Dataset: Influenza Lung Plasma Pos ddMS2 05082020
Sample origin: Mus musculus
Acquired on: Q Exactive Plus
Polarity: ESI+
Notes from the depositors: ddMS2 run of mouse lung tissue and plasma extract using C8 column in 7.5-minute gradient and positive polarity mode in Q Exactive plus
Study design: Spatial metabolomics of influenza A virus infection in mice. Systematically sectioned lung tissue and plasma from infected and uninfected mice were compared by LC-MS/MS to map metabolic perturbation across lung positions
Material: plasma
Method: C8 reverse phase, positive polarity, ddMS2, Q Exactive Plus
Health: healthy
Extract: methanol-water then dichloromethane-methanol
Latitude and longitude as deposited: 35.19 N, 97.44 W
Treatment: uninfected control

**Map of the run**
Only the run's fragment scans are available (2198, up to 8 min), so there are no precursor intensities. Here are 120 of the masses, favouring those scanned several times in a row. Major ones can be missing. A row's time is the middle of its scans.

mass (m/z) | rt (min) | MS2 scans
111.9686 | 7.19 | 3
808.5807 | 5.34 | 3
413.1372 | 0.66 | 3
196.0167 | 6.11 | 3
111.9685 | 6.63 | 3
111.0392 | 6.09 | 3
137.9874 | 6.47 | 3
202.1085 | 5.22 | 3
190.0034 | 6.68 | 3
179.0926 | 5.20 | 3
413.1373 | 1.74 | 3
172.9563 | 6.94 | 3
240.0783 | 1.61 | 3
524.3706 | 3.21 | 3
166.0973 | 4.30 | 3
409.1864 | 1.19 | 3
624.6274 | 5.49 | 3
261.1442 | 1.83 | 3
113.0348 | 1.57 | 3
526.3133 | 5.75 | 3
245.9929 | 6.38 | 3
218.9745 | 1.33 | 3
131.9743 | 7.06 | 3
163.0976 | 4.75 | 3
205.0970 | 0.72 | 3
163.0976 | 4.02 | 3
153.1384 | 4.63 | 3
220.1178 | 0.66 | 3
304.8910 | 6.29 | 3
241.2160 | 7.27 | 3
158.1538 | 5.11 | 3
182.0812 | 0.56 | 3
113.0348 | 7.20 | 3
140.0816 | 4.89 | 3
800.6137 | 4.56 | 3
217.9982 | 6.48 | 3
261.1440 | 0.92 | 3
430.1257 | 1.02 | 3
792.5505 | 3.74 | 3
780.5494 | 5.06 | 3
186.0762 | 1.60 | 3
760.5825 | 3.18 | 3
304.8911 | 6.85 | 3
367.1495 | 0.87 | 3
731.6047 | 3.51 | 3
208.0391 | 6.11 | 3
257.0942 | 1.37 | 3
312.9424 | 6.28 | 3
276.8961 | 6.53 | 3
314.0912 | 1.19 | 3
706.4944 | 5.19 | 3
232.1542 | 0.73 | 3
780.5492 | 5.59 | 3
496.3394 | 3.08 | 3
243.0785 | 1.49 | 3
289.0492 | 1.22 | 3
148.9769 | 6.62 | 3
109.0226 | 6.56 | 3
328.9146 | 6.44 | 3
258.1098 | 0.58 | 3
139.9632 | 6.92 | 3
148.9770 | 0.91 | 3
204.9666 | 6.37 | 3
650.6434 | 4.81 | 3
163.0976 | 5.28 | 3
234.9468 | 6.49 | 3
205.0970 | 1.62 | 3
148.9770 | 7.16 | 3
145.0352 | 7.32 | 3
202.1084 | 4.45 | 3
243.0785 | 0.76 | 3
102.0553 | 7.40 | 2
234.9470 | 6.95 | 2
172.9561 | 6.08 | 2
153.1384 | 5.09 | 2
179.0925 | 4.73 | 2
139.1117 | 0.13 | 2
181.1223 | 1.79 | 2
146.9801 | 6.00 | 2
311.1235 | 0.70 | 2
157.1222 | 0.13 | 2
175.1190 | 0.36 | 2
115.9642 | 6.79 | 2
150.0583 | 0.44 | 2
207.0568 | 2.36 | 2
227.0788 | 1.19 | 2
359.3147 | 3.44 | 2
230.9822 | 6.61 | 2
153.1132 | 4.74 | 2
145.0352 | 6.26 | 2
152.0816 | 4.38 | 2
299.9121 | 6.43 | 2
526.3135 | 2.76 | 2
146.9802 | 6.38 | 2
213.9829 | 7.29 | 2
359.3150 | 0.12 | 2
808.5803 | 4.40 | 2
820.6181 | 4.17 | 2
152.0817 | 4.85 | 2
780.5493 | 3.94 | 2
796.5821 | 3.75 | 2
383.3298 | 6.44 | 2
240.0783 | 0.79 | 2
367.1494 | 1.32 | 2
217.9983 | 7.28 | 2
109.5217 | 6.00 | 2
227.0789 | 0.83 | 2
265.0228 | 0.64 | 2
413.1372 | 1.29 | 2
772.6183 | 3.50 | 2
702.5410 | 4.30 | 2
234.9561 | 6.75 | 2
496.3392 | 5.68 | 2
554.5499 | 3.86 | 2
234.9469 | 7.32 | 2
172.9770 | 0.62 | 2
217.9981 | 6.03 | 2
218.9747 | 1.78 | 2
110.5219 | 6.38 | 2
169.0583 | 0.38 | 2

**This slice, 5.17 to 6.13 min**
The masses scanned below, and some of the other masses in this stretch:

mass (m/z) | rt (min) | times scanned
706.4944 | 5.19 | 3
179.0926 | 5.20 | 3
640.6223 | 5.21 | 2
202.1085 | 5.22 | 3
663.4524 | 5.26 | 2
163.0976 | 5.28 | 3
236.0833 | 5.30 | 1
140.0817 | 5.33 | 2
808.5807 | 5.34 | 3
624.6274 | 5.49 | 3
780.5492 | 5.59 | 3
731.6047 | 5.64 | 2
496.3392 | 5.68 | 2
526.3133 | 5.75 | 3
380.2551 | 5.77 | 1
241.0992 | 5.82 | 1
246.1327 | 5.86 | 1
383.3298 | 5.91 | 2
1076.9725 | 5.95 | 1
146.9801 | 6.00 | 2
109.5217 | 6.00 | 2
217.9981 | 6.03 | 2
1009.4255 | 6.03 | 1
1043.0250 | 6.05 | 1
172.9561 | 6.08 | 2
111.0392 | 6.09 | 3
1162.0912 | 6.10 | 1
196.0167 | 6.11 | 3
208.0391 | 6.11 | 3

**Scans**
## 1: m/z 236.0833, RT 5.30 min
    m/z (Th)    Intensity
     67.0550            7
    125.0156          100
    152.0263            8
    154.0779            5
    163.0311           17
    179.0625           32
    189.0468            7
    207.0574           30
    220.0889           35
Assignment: Composition C13H15ClNO+; not identified further. Class: Benzene and substituted derivatives.
Fragment ions: 67.0550 C5H7+; 125.0156 C7H6Cl+; 152.0263 C8H7ClN+ loss of C5H8O; 163.0311 C10H8Cl+ loss of C3H7NO; 179.0625 C11H12Cl+ loss of C2H3NO; 189.0468 C12H10Cl+ loss of CH5NO; 207.0574 C12H12ClO+ loss of CH3N

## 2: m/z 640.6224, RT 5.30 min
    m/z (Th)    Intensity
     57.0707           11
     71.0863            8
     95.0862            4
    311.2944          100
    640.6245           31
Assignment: Fragments with one fitting formula: 71.0863 C5H11+, 57.0707 C4H9+.

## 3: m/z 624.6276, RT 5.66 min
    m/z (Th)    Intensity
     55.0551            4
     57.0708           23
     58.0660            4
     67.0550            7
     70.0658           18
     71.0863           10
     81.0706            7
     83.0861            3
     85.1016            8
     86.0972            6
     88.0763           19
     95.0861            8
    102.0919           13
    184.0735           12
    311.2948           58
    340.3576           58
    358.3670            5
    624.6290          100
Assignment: Composition C40H82NO3+; not identified further. Class: Fatty Acyls.
Fragment ions: 55.0551 C4H7+; 57.0708 C4H9+; 58.0660 C3H8N+; 67.0550 C5H7+; 70.0658 C4H8N+; 71.0863 C5H11+; 81.0706 C6H9+; 83.0861 C6H11+; 85.1016 C6H13+; 86.0972 C5H12N+; 88.0763 C4H10NO+; 95.0861 C7H11+; 102.0919 C5H12NO+; 311.2948 C20H39O2+; 340.3576 C22H46NO+; 624.6290 C40H82NO3+ precursor
Chance of each structure for C40H81NO3 [M+H]+: 2-[2-hydroxyethyl(octadecyl)amino]ethyl octadecanoate, CCCCCCCCCCCCCCCCCCN(CCO)CCOC(=O)CCCCCCCCCCCCCCCCC 0.48; other 0.52

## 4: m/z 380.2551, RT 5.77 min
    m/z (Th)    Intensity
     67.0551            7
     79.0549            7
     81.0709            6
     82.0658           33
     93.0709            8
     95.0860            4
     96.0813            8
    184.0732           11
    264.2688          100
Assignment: SPBP 18:1;O2, C18H38NO5P, [M+H]+ (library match). The places of the oxygens and of any double bond are not determined. Class: sphingoid base phosphate.
Fragment ions: 67.0551 C5H7+; 79.0549 C6H7+; 81.0709 C6H9+; 82.0658 C5H8N+; 93.0709 C7H9+; 95.0860 C7H11+; 96.0813 C6H10N+

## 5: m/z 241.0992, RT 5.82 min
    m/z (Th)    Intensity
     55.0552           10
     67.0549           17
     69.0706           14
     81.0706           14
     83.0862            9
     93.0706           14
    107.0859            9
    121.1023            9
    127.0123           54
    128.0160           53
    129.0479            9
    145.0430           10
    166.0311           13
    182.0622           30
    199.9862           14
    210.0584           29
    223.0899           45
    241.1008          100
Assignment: Losses from the precursor: H2O to 223.0899, CH5N to 210.0584. Fragments with one fitting formula: 121.1023 C9H13+, 107.0859 C8H11+, 93.0706 C7H9+, 83.0862 C6H11+, 81.0706 C6H9+, 69.0706 C5H9+, 67.0549 C5H7+, 55.0552 C4H7+.

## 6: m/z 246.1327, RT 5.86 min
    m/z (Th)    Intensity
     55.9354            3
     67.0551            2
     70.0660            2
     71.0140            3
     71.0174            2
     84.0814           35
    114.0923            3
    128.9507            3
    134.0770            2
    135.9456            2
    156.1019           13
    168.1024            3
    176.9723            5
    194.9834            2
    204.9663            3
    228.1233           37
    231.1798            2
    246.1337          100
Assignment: Composition C11H20NO5+; not identified further.
Fragment ions: 67.0551 C5H7+; 70.0660 C4H8N+; 71.0140 C3H3O2+; 84.0814 C5H10N+; 114.0923 C6H12NO+; 156.1019 C8H14NO2+ loss of C3H6O3; 168.1024 C9H14NO2+ loss of C2H6O3; 228.1233 C11H18NO4+ loss of H2O; 246.1337 C11H20NO5+ precursor

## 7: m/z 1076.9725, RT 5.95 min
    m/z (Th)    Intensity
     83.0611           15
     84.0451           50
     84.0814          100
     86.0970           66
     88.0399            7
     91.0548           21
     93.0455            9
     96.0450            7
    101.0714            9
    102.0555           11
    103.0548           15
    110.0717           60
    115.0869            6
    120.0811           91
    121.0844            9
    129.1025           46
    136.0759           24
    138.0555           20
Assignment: Fragments with one fitting formula: 138.0555 C7H8NO2+, 129.1025 C6H13N2O+, 120.0811 C8H10N+, 115.0869 C5H11N2O+, 110.0717 C5H8N3+, 103.0548 C8H7+, 102.0555 C4H8NO2+, 101.0714 C4H9N2O+, 96.0450 C5H6NO+, 93.0455 C5H5N2+, 91.0548 C7H7+, 88.0399 C3H6NO2+, 86.0970 C5H12N+, 84.0814 C5H10N+, 84.0451 C4H6NO+, 83.0611 C4H7N2+. Possible markers: 120.0811 (phenylalanine immonium), 110.0717 (histidine immonium), 91.0548 (benzyl or tropylium).

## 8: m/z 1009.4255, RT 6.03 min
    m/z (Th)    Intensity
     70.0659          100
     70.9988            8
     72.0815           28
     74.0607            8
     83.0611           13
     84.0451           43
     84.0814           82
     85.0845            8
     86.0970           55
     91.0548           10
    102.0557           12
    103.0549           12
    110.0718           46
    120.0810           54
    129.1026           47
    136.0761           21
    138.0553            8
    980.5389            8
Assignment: Fragments with one fitting formula: 138.0553 C7H8NO2+, 136.0761 C8H10NO+, 129.1026 C6H13N2O+, 120.0810 C8H10N+, 110.0718 C5H8N3+, 103.0549 C8H7+, 102.0557 C4H8NO2+, 91.0548 C7H7+, 86.0970 C5H12N+, 84.0814 C5H10N+, 84.0451 C4H6NO+, 83.0611 C4H7N2+, 74.0607 C3H8NO+, 72.0815 C4H10N+, 70.0659 C4H8N+. Possible markers: 136.0761 (tyrosine immonium), 120.0810 (phenylalanine immonium), 110.0718 (histidine immonium).

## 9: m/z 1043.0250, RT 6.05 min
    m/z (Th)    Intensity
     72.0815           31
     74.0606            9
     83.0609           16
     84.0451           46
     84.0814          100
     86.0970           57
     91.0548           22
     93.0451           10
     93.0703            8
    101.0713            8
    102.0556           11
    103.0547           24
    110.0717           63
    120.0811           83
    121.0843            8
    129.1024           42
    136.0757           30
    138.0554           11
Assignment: Fragments with one fitting formula: 138.0554 C7H8NO2+, 120.0811 C8H10N+, 110.0717 C5H8N3+, 103.0547 C8H7+, 102.0556 C4H8NO2+, 101.0713 C4H9N2O+, 93.0703 C7H9+, 93.0451 C5H5N2+, 91.0548 C7H7+, 86.0970 C5H12N+, 84.0814 C5H10N+, 84.0451 C4H6NO+, 83.0609 C4H7N2+, 74.0606 C3H8NO+, 72.0815 C4H10N+. Possible markers: 120.0811 (phenylalanine immonium), 110.0717 (histidine immonium), 91.0548 (benzyl or tropylium).

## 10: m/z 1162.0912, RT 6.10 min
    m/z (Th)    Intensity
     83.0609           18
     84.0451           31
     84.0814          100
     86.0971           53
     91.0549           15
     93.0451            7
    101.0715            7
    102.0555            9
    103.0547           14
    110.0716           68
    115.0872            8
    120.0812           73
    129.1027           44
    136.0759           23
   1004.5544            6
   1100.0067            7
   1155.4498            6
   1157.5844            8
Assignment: Fragments with one fitting formula: 129.1027 C6H13N2O+, 120.0812 C8H10N+, 115.0872 C5H11N2O+, 110.0716 C5H8N3+, 103.0547 C8H7+, 102.0555 C4H8NO2+, 101.0715 C4H9N2O+, 93.0451 C5H5N2+, 91.0549 C7H7+, 86.0971 C5H12N+, 84.0814 C5H10N+, 84.0451 C4H6NO+, 83.0609 C4H7N2+. Possible markers: 120.0812 (phenylalanine immonium), 110.0716 (histidine immonium), 86.0971 (leucine or isoleucine immonium).

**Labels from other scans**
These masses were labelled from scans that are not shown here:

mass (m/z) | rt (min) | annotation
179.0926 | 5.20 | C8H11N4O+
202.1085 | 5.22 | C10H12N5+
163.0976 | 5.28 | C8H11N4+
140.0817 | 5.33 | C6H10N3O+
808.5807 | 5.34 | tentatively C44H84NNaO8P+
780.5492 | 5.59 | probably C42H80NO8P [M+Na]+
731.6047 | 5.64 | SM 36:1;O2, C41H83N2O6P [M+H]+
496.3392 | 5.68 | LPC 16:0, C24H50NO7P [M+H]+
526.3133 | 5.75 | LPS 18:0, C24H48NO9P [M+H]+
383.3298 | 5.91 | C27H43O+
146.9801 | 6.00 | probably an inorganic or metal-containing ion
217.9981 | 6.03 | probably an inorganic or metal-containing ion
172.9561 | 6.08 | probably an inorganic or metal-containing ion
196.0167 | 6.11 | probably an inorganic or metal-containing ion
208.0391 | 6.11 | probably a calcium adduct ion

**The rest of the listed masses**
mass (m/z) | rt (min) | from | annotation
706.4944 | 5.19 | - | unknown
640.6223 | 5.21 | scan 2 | unknown
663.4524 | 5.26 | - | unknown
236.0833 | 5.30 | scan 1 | C13H15ClNO+
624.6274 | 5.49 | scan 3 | C40H82NO3+
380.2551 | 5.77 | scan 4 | putatively SPBP 18:1;O2, C18H38NO5P [M+H]+
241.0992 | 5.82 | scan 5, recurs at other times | unknown (perhaps background, or a peak's tail)
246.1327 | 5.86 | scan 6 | C11H20NO5+
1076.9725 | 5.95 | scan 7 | unknown
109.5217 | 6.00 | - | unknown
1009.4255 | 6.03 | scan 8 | unknown
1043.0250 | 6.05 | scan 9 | unknown
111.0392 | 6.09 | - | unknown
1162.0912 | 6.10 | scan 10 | unknown